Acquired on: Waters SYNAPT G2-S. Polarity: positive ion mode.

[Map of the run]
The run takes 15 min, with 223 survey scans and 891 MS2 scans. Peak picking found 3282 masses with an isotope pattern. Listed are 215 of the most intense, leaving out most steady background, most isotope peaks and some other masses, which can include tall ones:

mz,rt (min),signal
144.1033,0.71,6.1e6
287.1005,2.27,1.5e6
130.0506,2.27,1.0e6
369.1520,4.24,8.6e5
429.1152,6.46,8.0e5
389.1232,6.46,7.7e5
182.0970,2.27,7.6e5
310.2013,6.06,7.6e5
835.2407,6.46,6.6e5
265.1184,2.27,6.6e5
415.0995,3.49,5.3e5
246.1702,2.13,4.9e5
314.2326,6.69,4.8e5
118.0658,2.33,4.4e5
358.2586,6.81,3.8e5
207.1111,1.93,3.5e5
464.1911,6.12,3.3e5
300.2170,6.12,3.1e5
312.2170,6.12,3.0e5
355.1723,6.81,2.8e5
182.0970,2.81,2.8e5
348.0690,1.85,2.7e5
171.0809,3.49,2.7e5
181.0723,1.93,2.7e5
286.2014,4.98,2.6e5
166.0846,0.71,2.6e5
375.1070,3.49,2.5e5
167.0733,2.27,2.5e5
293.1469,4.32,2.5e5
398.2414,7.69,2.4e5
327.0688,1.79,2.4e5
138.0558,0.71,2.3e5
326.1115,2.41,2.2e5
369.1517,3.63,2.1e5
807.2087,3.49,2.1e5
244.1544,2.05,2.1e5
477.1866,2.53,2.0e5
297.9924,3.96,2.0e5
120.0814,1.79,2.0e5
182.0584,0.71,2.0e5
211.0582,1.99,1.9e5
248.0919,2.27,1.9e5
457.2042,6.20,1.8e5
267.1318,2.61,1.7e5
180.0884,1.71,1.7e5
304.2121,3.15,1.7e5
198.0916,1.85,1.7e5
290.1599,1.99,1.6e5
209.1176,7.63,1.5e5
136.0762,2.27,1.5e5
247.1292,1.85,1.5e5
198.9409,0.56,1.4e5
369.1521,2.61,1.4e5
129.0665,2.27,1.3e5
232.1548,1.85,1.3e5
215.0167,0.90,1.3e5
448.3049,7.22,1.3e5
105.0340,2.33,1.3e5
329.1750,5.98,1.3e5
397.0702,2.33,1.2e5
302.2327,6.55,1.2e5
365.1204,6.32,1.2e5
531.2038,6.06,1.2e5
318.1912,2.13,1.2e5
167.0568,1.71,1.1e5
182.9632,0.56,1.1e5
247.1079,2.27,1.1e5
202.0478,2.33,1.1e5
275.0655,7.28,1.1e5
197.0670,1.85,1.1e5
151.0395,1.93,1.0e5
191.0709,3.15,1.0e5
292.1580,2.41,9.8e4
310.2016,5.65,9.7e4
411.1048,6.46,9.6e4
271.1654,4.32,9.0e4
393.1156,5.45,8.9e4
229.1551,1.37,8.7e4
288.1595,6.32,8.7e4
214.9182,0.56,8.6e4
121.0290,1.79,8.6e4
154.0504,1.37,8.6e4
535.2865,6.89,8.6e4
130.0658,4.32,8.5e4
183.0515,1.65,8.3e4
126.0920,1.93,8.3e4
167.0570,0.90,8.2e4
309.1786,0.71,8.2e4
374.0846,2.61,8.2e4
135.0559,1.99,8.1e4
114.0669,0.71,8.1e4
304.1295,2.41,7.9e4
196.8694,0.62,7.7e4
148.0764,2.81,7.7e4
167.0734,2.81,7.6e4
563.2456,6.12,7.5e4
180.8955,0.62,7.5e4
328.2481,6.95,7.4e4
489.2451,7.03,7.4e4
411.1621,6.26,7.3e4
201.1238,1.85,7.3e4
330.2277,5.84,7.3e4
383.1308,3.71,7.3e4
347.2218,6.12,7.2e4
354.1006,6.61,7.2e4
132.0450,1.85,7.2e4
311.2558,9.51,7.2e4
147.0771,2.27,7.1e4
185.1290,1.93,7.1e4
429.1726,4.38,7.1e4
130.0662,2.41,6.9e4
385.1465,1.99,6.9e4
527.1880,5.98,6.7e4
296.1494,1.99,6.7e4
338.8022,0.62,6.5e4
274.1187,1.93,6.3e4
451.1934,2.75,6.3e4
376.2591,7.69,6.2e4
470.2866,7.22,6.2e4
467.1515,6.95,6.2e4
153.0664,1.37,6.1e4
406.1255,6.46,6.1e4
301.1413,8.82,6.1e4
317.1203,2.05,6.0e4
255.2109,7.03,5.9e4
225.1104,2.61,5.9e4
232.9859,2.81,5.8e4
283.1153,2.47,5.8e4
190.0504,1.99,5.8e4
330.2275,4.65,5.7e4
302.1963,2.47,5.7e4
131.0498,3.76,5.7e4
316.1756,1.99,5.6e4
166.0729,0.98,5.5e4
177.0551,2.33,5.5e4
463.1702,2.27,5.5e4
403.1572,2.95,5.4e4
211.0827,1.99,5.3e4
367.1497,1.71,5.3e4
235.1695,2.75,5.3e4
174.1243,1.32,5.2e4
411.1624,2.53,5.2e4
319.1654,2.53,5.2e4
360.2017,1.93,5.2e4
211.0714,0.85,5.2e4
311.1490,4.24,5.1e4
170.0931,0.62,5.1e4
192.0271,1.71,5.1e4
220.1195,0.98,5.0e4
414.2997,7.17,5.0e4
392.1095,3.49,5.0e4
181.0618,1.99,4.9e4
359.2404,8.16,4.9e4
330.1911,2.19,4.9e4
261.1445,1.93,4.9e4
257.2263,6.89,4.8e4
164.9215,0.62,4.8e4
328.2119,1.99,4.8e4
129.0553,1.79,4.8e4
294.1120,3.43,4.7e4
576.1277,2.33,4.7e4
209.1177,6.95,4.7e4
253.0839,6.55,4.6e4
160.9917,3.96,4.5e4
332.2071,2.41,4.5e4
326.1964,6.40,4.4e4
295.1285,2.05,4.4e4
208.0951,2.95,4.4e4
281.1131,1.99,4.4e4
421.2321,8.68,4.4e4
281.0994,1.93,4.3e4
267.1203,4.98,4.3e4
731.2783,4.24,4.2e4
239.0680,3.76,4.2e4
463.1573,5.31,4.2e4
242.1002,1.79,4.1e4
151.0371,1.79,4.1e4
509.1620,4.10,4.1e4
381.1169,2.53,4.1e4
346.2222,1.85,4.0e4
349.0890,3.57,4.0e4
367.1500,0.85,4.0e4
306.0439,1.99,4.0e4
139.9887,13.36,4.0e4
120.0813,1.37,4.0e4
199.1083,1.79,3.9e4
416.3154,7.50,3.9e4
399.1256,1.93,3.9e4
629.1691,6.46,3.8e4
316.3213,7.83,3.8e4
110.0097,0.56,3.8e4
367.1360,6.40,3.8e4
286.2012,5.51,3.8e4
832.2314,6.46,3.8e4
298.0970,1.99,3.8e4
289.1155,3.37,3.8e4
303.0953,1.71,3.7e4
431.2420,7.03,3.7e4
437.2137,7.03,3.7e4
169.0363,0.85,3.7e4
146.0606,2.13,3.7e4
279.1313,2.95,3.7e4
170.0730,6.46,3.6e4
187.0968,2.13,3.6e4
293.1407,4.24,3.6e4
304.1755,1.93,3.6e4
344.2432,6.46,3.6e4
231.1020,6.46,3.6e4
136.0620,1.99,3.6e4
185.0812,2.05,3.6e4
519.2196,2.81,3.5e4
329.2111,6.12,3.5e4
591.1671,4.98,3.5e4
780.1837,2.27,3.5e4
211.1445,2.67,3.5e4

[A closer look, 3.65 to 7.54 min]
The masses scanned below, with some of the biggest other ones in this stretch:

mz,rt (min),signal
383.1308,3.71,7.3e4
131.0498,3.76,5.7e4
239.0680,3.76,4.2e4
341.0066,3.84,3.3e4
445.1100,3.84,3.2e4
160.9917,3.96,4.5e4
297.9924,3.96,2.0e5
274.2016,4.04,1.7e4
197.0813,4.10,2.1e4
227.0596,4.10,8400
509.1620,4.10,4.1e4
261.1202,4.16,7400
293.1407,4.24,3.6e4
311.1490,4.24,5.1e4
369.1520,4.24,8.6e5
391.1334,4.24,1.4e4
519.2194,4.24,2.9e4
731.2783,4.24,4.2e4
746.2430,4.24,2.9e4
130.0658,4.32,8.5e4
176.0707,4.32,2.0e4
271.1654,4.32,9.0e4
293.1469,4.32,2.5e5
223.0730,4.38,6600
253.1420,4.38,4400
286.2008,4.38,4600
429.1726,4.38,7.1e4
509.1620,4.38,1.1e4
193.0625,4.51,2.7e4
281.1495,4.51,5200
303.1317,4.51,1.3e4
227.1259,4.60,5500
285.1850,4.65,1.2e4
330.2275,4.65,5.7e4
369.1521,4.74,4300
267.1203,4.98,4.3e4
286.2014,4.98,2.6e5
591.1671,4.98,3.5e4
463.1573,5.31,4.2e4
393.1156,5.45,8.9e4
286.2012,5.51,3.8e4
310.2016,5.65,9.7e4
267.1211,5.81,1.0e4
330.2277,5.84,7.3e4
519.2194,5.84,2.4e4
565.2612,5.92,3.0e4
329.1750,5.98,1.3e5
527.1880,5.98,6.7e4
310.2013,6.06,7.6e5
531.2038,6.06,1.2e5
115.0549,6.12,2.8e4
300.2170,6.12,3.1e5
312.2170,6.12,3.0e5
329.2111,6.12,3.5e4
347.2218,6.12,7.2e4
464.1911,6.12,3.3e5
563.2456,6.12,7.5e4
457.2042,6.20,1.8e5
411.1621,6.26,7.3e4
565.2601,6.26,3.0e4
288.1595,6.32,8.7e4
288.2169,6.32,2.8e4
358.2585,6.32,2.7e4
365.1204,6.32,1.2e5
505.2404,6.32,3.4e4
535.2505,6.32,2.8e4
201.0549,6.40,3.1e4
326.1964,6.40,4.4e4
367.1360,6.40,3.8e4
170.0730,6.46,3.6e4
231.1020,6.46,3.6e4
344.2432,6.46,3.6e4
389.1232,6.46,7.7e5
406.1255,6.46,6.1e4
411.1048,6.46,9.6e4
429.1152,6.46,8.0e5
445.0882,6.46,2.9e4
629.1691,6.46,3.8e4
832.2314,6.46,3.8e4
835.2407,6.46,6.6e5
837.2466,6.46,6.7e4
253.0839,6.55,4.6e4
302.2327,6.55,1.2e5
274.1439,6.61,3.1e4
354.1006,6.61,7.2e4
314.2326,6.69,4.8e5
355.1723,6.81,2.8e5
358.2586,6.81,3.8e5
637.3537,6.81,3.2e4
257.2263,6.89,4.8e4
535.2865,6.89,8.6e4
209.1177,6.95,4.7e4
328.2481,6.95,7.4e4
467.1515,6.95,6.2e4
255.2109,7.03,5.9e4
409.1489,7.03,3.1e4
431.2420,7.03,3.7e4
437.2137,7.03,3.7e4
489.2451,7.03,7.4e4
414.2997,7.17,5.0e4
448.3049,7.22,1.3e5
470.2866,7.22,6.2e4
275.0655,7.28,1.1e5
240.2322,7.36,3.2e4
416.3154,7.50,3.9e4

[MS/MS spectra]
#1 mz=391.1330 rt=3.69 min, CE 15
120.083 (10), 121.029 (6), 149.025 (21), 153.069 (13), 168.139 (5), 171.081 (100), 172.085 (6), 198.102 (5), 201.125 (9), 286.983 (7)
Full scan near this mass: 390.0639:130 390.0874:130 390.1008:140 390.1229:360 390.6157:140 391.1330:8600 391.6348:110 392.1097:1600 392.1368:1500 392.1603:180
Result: No confident match or formula.

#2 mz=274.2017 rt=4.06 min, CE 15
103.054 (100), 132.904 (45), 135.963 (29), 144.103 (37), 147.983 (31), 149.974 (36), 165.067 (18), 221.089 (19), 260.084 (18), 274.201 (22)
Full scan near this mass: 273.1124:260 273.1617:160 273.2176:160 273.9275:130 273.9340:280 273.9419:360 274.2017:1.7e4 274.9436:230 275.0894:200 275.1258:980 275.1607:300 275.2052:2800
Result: Small ions: 144.103 C7H14NO2+.

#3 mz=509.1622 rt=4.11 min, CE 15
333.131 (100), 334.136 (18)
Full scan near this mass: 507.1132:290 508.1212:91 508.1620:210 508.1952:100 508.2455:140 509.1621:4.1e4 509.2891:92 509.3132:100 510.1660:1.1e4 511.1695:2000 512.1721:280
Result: Ion formula probably C22H30NaO12+. Confidence 0.85.
Peak assignments:
333.131 C16H22NaO6+

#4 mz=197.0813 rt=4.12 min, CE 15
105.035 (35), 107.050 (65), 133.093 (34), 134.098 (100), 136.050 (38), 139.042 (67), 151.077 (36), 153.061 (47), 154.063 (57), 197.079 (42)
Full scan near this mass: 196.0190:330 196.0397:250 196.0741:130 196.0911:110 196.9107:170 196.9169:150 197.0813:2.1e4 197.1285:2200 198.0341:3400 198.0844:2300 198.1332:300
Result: Ion formula probably C10H13O4+. Much of the strong signal is not assigned to this ion.

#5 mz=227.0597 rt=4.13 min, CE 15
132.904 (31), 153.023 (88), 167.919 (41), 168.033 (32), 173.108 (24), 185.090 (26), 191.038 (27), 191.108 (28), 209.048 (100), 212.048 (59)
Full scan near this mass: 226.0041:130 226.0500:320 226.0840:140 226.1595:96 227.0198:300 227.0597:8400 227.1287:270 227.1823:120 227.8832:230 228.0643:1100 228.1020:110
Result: Likely OCC(O)CSc1ncnc2[nH]cnc12 (C8H10N4O2S, [M+H]+). Much of the strong signal is not assigned to this ion.

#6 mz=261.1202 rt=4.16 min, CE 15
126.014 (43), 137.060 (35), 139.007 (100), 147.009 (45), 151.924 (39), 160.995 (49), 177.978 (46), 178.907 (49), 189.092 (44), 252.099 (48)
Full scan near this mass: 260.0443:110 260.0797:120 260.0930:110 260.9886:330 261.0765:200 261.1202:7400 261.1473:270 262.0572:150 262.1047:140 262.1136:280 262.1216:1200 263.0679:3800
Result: Ion formula probably C12H18N2NaO3+. Another ion of the same compound would help confirm this. Much of the strong signal is not assigned to this ion.

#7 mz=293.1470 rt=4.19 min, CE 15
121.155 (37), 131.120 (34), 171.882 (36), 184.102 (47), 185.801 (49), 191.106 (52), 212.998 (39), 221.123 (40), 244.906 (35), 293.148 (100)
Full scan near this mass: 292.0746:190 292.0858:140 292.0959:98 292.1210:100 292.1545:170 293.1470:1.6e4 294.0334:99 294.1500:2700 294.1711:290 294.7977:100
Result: Ion formula probably C13H22N2NaO4+. A better scan would help confirm this. Much of the strong signal is not assigned to this ion.

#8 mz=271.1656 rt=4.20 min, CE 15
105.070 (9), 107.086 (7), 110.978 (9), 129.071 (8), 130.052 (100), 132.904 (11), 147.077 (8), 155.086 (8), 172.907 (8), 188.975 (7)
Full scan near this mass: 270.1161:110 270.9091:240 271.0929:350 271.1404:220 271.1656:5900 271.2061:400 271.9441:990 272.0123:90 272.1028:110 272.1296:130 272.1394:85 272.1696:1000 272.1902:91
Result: C13H23N2O4+; most likely C13H22N2O4 as [M+H]+. No structure assigned. Confidence 0.88. Class: Carboxylic acids and derivatives. A better scan would help confirm this.
Peak assignments:
155.086 C12H11+
147.077 C5H11N2O3+
129.071 C10H9+
107.086 C8H11+
105.070 C8H9+

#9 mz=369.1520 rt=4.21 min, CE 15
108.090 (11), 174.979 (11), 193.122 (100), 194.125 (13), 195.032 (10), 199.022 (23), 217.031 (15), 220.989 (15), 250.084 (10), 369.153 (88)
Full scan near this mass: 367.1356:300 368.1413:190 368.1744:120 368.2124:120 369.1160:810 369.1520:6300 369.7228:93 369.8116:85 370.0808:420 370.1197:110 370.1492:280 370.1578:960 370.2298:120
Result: Ion formula probably C16H26NaO8+. Confidence 0.80.
Peak assignments:
369.153 C16H26NaO8+ precursor
217.031 C6H10NaO7+

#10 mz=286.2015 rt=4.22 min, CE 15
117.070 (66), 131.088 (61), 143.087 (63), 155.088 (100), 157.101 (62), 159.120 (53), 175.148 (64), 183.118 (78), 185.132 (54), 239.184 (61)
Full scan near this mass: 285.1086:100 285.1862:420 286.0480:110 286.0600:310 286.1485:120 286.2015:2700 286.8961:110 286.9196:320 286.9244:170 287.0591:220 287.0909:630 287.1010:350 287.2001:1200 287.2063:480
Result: Not annotated.

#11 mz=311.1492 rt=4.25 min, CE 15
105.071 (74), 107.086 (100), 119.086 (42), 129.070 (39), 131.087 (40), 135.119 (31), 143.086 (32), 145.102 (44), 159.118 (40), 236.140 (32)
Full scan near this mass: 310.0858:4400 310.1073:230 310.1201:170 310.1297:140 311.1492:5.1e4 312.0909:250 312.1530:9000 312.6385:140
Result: C16H23O6+; most likely C16H22O6 as [M+H]+. No structure assigned. Confidence 0.88.
Peak assignments:
159.118 C12H15+
145.102 C11H13+
143.086 C11H11+
131.087 C10H11+
129.070 C10H9+
119.086 C9H11+
107.086 C8H11+
105.071 C8H9+

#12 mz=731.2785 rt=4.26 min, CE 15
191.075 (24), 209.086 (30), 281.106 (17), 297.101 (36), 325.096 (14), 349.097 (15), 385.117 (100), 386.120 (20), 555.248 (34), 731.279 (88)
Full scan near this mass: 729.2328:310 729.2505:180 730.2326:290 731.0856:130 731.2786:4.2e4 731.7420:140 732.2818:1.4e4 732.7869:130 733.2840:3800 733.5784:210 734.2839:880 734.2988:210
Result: Neutral losses: C6H8O6 to 555.248.

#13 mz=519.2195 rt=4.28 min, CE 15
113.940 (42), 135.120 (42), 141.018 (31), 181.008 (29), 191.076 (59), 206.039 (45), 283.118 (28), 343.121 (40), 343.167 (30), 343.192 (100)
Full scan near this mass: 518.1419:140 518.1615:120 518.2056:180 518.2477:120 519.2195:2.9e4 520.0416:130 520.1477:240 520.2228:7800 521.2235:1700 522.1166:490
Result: Composition C25H36NaO10+; not identified further. A better scan would help confirm this.

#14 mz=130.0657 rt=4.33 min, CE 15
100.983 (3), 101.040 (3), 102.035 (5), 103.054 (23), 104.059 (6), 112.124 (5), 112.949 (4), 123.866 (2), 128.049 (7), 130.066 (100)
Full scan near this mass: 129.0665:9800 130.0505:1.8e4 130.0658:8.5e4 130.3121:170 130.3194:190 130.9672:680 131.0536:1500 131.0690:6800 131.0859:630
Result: C9H8N+; most likely C9H7N as [M+H]+. No structure assigned. Confidence 0.81.
Peak assignments:
130.066 C9H8N+ precursor
103.054 C8H7+ (HCN lost)
102.035 C7H4N+ (C2H4 lost)
101.040 C8H5+ (CH3N lost)
Possible structures for C9H7N [M+H]+ (probability):
Isoquinoline, c1ccc2cnccc2c1 (0.11)
something else (0.89)

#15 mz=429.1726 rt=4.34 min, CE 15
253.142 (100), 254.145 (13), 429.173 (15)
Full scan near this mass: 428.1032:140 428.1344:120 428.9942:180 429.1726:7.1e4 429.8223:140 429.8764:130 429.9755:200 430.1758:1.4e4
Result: Composition C18H30NaO10+; not identified further. Confidence 0.98.
Peak assignments:
429.173 C18H30NaO10+ precursor
253.142 C12H22NaO4+

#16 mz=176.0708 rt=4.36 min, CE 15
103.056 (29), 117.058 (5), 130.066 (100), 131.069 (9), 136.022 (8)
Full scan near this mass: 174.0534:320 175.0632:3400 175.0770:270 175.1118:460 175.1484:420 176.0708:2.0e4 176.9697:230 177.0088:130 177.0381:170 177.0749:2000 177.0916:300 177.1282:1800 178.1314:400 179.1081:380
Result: [M+H]+ of C10H9NO2; best candidate, uncertain: Indole-3-acetic acid, O=C(O)Cc1c[nH]c2ccccc12. Confidence 0.55. Class: Indoles and derivatives.
Peak assignments:
130.066 C9H8N+ (CH2O2 lost)
103.056 C8H7+ (C2H3NO2 lost)
Possible structures for C10H9NO2 [M+H]+ (probability):
Indole-3-acetic acid, O=C(O)Cc1c[nH]c2ccccc12 (0.55)
something else (0.45)

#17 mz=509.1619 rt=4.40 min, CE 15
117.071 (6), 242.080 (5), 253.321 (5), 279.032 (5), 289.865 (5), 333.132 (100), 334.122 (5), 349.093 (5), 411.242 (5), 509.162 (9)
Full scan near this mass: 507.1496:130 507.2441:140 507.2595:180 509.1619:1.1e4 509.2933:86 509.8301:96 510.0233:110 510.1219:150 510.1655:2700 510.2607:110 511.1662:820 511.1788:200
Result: Ion formula probably C22H30NaO12+. A better scan would help confirm this. Confidence 0.84.
Peak assignments:
509.162 C22H30NaO12+ precursor
349.093 C17H17O8+
333.132 C16H22NaO6+
279.032 C7H12NaO10+
117.071 C9H9+

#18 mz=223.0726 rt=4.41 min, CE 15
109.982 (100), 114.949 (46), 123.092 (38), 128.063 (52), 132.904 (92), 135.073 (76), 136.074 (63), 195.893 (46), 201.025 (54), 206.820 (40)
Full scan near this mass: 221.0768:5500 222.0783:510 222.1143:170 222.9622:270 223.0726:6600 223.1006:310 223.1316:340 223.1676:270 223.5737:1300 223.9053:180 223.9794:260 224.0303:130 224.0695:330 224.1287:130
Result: Reads as multiply charged ion. Another ion of the same compound would help confirm this. Confidence 0.90.

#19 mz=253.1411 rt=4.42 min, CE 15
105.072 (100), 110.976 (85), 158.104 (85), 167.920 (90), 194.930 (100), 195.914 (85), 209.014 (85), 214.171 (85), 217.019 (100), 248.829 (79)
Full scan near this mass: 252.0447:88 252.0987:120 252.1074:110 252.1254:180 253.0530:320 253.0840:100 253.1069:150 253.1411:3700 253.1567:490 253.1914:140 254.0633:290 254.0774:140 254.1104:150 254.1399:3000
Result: Comes out with scan 15, which has this ion among its fragments, so it may be a piece broken off in the ion source. Without that clue: Ion formula probably C14H21O4+. A better scan would help confirm this. Much of the strong signal is not assigned to this ion.

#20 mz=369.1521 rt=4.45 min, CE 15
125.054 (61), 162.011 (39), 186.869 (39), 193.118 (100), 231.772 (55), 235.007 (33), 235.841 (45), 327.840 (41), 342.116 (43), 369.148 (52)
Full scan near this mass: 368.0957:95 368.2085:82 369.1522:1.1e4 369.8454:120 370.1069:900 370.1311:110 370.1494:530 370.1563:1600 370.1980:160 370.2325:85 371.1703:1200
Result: Neutral losses: C6H8O6 to 193.118.

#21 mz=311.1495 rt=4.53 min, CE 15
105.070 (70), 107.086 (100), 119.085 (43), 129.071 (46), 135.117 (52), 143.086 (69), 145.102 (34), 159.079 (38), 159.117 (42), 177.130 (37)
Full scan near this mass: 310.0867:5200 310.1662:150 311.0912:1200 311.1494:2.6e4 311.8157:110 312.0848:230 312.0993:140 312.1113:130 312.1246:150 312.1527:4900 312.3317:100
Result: Ion formula probably C16H23O6+. Confidence 0.73.
Peak assignments:
159.117 C12H15+
145.102 C11H13+
143.086 C11H11+
135.117 C10H15+
129.071 C10H9+
119.085 C9H11+
107.086 C8H11+
105.070 C8H9+

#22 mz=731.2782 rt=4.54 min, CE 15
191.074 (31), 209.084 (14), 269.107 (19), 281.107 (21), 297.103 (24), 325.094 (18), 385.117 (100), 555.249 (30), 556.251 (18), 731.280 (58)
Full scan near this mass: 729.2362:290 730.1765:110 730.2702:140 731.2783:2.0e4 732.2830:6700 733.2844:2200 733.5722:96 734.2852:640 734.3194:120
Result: Neutral losses: C6H8O6 to 555.249.

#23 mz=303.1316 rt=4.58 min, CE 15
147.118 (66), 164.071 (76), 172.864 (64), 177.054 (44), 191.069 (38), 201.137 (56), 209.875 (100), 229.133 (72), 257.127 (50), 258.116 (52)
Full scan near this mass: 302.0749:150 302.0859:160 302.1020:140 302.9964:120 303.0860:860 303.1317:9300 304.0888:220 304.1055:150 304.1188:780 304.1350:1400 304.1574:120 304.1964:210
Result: Ion formula probably C14H20N2NaO4+. Another ion of the same compound would help confirm this. Much of the strong signal is not assigned to this ion.

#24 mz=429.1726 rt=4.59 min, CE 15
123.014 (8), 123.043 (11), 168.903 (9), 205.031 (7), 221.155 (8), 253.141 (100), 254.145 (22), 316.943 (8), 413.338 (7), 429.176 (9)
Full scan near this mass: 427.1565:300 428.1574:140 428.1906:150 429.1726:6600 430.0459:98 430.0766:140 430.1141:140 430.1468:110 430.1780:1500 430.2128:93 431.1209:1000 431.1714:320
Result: Composition C18H30NaO10+; not identified further. A better scan would help confirm this. Confidence 0.96.
Peak assignments:
429.176 C18H30NaO10+ precursor
253.141 C12H22NaO4+
221.155 C14H21O2+
205.031 C5H10NaO7+
123.043 C7H7O2+

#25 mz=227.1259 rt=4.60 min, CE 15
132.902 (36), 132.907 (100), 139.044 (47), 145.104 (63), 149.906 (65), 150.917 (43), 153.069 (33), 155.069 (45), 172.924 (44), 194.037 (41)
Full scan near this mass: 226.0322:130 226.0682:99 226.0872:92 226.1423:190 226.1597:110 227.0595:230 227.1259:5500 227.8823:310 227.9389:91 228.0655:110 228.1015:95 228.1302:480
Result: Unknown.

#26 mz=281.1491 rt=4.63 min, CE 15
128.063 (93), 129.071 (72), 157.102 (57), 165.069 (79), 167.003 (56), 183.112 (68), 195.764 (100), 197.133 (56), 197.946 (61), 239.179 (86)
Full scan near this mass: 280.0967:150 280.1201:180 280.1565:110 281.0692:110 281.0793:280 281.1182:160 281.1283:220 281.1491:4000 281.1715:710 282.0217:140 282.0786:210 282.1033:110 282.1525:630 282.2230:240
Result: Ion formula probably C14H21N2O4+. A better scan would help confirm this. Much of the strong signal is not assigned to this ion.

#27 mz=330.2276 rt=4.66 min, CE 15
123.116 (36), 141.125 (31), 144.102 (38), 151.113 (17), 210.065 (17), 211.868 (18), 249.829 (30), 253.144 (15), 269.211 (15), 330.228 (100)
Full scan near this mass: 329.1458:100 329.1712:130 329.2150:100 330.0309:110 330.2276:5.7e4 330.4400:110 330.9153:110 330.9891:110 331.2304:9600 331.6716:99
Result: Ion formula probably C17H32NO5+.

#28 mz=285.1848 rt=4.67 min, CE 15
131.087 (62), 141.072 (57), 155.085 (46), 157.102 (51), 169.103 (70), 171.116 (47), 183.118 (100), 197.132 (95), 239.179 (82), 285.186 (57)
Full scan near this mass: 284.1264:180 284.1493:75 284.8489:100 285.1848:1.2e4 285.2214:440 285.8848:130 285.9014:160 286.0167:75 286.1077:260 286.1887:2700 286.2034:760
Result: Composition C19H25O2+; not identified further. Confidence 0.99.
Peak assignments:
285.186 C19H25O2+ precursor
239.179 C18H23+ (CH2O2 lost)
197.132 C15H17+ (C4H8O2 lost)
183.118 C14H15+
171.116 C13H15+
157.102 C12H13+
155.085 C12H11+
131.087 C10H11+

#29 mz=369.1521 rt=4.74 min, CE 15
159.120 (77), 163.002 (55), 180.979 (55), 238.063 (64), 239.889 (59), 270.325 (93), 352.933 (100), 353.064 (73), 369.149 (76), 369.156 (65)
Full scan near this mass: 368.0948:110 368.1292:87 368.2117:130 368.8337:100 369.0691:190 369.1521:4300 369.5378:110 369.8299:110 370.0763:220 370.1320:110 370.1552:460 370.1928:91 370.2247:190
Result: Ion formula probably C16H26NaO8+. A better scan would help confirm this. Much of the strong signal is not assigned to this ion.

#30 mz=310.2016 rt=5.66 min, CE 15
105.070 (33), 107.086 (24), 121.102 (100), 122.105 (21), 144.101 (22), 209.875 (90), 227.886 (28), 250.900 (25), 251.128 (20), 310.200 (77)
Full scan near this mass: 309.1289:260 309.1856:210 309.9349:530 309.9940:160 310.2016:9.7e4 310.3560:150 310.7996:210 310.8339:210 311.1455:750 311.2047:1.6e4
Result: Tentatively the lipid CAR 10:3 (C17H27NO4, [M+H]+).

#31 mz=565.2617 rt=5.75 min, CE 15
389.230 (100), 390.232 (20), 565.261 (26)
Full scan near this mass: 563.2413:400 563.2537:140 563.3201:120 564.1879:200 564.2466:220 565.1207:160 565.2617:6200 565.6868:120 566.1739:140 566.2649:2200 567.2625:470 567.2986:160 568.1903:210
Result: C27H42NaO11+; most likely C27H42O11 as [M+Na]+. No structure assigned. Confidence 0.99. Class: Steroids and steroid derivatives.
Peak assignments:
565.261 C27H42NaO11+ precursor
389.230 C21H34NaO5+
Possible structures for C27H42O11 [M+Na]+ (probability):
Cortolone-3-glucuronide, CC12CC(OC3OC(C(=O)O)C(O)C(O)C3O)CCC1CCC1C2C(=O)CC2(C)C1CCC2(O)C(O)CO (0.21)
CC12CCC(O)CC1CCC1C2C(O)CC2(C)C1CCC2(O)C(=O)COC1OC(C(=O)O)C(O)C(O)C1O (0.11)
CC12CCC(OC3OC(C(=O)O)C(O)C(O)C3O)CC1CCC1C2C(O)CC2(C)C1CCC2(O)C(=O)CO (0.08)
CC12CC(=O)C(OC3OC(C(=O)O)C(O)C(O)C3O)CC1CCC1C2C(O)CC2(C)C1CCC2(O)CCO (0.05)
something else (0.55)

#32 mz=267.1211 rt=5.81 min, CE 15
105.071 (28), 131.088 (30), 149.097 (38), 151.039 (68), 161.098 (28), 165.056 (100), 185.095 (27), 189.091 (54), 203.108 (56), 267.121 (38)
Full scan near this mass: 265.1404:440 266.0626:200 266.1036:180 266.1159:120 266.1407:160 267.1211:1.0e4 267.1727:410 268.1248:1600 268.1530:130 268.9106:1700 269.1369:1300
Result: Composition C14H19O5+; not identified further. Confidence 0.98.
Peak assignments:
267.121 C14H19O5+ precursor
203.108 C13H15O2+ (CH2O2 + H2O lost)
189.091 C12H13O2+ (C2H6O3 lost)
185.095 C13H13O+
165.056 C9H9O3+
151.039 C8H7O3+
149.097 C10H13O+
105.071 C8H9+

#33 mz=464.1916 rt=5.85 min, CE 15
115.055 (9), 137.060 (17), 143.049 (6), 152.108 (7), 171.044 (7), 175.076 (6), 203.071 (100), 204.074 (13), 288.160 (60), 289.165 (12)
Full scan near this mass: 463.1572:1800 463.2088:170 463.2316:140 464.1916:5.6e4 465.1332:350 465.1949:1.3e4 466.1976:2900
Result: C23H30NO9+; most likely C23H29NO9 as [M+H]+. No structure assigned. Confidence 0.95. Class: Organooxygen compounds.
Peak assignments:
288.160 C17H22NO3+
203.071 C12H11O3+
175.076 C11H11O2+
171.044 C11H7O2+
152.108 C9H14NO+
143.049 C10H7O+
137.060 C8H9O2+
115.055 C9H7+
Possible structures for C23H29NO9 [M+H]+ (probability):
COc1cc(C=CC=CC(=O)N2CCCCC2)ccc1OC1OC(C(=O)O)C(O)C(O)C1O (in silico) (0.21)
COc1ccc(C=CC=CC(=O)N2CCCCC2)cc1OC1OC(C(=O)O)C(O)C(O)C1O (in silico) (0.03)
something else (0.76)

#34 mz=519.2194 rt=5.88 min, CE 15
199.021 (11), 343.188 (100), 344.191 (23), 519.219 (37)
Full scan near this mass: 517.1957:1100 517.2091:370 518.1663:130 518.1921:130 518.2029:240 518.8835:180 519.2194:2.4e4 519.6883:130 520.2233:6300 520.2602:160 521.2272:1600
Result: C25H36NaO10+; most likely C25H36O10 as [M+Na]+. No structure assigned. Confidence 0.93.
Peak assignments:
519.219 C25H36NaO10+ precursor
343.188 C19H28NaO4+
199.021 C6H8NaO6+

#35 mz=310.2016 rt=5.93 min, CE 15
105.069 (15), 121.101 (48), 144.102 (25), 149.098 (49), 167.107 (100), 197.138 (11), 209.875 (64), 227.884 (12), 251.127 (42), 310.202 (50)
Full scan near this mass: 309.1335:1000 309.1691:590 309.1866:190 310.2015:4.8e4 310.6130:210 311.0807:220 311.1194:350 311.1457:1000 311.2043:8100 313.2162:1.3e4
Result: Composition C17H28NO4+; not identified further. Confidence 0.99.
Peak assignments:
310.202 C17H28NO4+ precursor
251.127 C14H19O4+ (C3H9N lost)
167.107 C10H15O2+
149.098 C10H13O+
144.102 C7H14NO2+
121.101 C9H13+
105.069 C8H9+

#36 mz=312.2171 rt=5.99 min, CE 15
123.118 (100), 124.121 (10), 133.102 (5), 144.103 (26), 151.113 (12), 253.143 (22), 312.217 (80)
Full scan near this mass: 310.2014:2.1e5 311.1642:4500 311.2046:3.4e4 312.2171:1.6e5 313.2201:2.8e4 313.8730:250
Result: Composition C17H30NO4+; not identified further. Confidence 0.93.
Peak assignments:
312.217 C17H30NO4+ precursor
253.143 C14H21O4+ (C3H9N lost)
151.113 C10H15O+
144.103 C7H14NO2+
133.102 C10H13+
123.118 C9H15+
Possible structures for C17H29NO4 [M+H]+ (probability):
CC(C)=CCCC(C)=CC(=O)OC(CC(=O)[O-])C[N+](C)(C)C (0.23)
something else (0.77)

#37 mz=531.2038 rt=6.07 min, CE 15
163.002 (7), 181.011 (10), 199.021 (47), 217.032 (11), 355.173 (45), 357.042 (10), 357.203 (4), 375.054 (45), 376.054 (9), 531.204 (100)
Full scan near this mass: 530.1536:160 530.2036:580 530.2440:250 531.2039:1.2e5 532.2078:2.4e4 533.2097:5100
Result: C22H36NaO13+; most likely C22H36O13 as [M+Na]+. No structure assigned. Confidence 0.97.
Peak assignments:
531.204 C22H36NaO13+ precursor
375.054 C12H16NaO12+
357.203 C20H30NaO4+
357.042 C12H14NaO11+
355.173 C16H28NaO7+
217.032 C6H10NaO7+
199.021 C6H8NaO6+
181.011 C6H6NaO5+

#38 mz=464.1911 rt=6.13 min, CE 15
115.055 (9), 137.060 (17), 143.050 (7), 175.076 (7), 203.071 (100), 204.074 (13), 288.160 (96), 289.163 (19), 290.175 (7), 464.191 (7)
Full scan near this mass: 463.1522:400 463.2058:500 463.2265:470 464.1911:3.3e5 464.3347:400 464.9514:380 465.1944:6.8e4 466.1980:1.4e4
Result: C23H30NO9+; most likely C23H29NO9 as [M+H]+. No structure assigned. Confidence 0.96. Class: Organooxygen compounds.
Peak assignments:
464.191 C23H30NO9+ precursor
290.175 C17H24NO3+
288.160 C17H22NO3+
203.071 C12H11O3+
175.076 C11H11O2+
143.050 C10H7O+
137.060 C8H9O2+
115.055 C9H7+
Possible structures for C23H29NO9 [M+H]+ (probability):
COc1cc(C=CC=CC(=O)N2CCCCC2)ccc1OC1OC(C(=O)O)C(O)C(O)C1O (in silico) (0.21)
COc1ccc(C=CC=CC(=O)N2CCCCC2)cc1OC1OC(C(=O)O)C(O)C(O)C1O (in silico) (0.03)
something else (0.76)

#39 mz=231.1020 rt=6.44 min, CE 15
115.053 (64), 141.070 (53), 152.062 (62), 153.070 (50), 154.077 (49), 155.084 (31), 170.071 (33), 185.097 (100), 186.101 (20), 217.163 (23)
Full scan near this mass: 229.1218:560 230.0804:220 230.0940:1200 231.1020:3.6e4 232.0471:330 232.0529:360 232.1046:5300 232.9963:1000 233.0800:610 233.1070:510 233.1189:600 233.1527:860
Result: Composition C14H15O3+; not identified further. Confidence 1.00.
Peak assignments:
185.097 C13H13O+ (CH2O2 lost)
155.084 C12H11+ (C2H4O3 lost)
153.070 C12H9+ (C2H6O3 lost)
141.070 C11H9+ (C3H6O3 lost)
115.053 C9H7+
Possible structures for C14H14O3 [M+H]+ (probability):
Kawain, COC1=CC(=O)OC(C=Cc2ccccc2)C1 (0.10)
2-(7-methoxynaphthalen-2-yl)propanoic acid, COc1ccc2ccc(C(C)C(=O)O)cc2c1 (0.06)
something else (0.84)

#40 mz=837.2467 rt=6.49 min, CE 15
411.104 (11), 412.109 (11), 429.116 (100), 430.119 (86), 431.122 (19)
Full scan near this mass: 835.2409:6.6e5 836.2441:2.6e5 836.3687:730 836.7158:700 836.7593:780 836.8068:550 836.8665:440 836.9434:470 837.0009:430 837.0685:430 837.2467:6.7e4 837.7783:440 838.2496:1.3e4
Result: Ion formula probably C40H44NaO18+. What was isolated is the M+2 isotope of that ion. Confidence 0.52.

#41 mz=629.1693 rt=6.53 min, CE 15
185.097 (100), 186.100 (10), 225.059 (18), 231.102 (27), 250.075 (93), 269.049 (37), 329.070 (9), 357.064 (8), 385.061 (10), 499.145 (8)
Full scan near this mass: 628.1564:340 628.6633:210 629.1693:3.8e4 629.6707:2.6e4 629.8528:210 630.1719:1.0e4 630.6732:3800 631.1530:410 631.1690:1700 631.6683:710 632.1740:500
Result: No confident match or formula.

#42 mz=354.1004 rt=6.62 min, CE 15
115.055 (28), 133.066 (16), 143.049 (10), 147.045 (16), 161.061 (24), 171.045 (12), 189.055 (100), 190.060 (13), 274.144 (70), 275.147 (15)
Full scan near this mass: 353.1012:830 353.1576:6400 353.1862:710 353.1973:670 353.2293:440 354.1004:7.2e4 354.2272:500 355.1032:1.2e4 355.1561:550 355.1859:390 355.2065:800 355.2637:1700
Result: C16H20NO6S+; most likely C16H19NO6S as [M+H]+. No structure assigned. Confidence 0.97.
Peak assignments:
274.144 C16H20NO3+ (SO3 lost)
189.055 C11H9O3+
171.045 C11H7O2+
161.061 C10H9O2+
147.045 C9H7O2+
143.049 C10H7O+
133.066 C9H9O+
115.055 C9H7+
Possible structures for C16H19NO6S [M+H]+ (probability):
O=C(C=CC=Cc1ccc(O)c(OS(=O)(=O)O)c1)N1CCCCC1 (in silico) (0.08)
O=C(C=CC=Cc1ccc(OS(=O)(=O)O)c(O)c1)N1CCCCC1 (in silico) (0.07)
something else (0.85)

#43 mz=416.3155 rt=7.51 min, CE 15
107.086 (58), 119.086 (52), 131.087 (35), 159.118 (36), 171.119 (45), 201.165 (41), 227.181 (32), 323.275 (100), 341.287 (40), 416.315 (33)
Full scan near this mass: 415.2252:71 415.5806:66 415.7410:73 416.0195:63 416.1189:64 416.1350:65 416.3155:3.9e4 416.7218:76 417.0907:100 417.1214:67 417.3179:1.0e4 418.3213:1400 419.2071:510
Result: Composition C26H42NO3+; not identified further. Confidence 0.99. Class: Steroids and steroid derivatives.
Peak assignments:
416.315 C26H42NO3+ precursor
341.287 C24H37O+ (C2H5NO2 lost)
323.275 C24H35+ (C2H7NO3 lost)
227.181 C17H23+
201.165 C15H21+
159.118 C12H15+
119.086 C9H11+
107.086 C8H11+

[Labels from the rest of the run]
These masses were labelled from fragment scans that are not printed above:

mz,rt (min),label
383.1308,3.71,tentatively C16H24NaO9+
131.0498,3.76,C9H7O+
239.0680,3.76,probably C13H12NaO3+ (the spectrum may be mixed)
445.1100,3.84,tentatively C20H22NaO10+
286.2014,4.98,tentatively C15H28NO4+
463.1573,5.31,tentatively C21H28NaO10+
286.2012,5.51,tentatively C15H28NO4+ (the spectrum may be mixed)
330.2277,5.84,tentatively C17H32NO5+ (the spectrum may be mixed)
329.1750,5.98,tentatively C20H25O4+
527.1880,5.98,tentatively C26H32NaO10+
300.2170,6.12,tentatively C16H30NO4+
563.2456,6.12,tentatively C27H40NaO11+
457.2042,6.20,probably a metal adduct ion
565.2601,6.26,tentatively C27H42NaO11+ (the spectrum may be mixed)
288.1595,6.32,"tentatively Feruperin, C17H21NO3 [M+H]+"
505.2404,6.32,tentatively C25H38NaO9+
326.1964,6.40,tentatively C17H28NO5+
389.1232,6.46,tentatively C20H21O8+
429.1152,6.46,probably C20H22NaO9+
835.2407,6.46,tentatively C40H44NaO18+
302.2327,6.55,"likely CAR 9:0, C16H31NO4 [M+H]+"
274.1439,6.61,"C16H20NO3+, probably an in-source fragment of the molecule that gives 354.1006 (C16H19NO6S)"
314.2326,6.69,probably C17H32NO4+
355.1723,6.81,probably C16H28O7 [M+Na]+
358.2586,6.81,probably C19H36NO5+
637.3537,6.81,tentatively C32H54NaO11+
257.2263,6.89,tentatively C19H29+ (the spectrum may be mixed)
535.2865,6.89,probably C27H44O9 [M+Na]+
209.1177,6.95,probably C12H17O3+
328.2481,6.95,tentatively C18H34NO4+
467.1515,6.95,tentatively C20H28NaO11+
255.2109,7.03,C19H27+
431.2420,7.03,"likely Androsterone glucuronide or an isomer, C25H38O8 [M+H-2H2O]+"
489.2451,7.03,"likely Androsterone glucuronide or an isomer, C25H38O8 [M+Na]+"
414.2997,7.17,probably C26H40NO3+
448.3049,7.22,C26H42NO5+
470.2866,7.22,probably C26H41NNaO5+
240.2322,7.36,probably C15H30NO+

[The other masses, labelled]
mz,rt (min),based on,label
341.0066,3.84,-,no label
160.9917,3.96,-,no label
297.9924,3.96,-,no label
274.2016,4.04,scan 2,no label
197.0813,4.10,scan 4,tentatively C10H13O4+ (the spectrum may be mixed)
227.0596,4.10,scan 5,"likely OCC(O)CSc1ncnc2[nH]cnc12, C8H10N4O2S [M+H]+ (the spectrum may be mixed)"
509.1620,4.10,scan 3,tentatively C22H30NaO12+
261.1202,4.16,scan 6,tentatively C12H18N2NaO3+ (the spectrum may be mixed)
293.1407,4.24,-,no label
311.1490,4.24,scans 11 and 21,probably C16H22O6 [M+H]+
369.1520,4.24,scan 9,tentatively C16H26NaO8+
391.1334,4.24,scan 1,no label
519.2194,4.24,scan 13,probably C25H36NaO10+
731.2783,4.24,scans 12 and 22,no label
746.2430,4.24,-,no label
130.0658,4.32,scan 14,probably C9H7N [M+H]+
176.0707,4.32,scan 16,"tentatively Indole-3-acetic acid, C10H9NO2 [M+H]+"
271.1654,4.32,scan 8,probably C13H22N2O4 [M+H]+
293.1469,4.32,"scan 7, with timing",probably [M+Na]+ of the molecule that gives 271.1654 (C13H22N2O4)
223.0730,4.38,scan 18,probably a multiply charged ion
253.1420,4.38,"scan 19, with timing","C14H21O4+, probably an in-source fragment of the molecule that gives 429.1726 (C18H30NaO10+)"
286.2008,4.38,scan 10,no label
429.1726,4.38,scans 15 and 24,C18H30NaO10+
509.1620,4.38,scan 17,tentatively C22H30NaO12+
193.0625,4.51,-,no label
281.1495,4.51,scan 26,tentatively C14H21N2O4+ (the spectrum may be mixed)
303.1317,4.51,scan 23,tentatively C14H20N2NaO4+ (the spectrum may be mixed)
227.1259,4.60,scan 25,no label
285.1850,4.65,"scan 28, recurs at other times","C19H25O2+ (perhaps background, or a peak's tail)"
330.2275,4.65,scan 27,tentatively C17H32NO5+
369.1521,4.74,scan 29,tentatively C16H26NaO8+ (the spectrum may be mixed)
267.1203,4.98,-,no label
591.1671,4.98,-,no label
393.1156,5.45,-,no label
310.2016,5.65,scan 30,"tentatively CAR 10:3, C17H27NO4 [M+H]+"
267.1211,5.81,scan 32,C14H19O5+
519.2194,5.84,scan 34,probably C25H36O10 [M+Na]+
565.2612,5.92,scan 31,probably C27H42O11 [M+Na]+
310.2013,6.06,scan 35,C17H28NO4+
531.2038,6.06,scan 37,probably C22H36O13 [M+Na]+
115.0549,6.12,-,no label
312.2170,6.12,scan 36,C17H30NO4+
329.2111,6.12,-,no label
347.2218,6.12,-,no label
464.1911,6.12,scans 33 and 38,probably C23H29NO9 [M+H]+
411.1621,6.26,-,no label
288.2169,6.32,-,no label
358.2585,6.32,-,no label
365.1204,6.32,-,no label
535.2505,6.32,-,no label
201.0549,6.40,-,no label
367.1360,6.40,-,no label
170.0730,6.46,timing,probably an in-source fragment of the molecule that gives 231.1020 (C14H15O3+)
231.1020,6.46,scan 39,C14H15O3+
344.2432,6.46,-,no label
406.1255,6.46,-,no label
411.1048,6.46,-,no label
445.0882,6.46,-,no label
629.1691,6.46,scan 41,no label
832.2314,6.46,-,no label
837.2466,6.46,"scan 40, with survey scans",probably an isotope peak of 835.2407
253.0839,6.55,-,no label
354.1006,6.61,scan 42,probably C16H19NO6S [M+H]+
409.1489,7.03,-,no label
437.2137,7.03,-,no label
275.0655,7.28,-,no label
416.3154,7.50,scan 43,C26H42NO3+

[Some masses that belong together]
- At 4.32 min, 2 masses probably come from one molecule, C13H22N2O4: 271.1654 [M+H]+ and 293.1469 [M+Na]+.
- At 6.61 min, 2 masses probably come from one molecule, C16H19NO6S: 354.1006 [M+H]+ and 274.1439 fragment.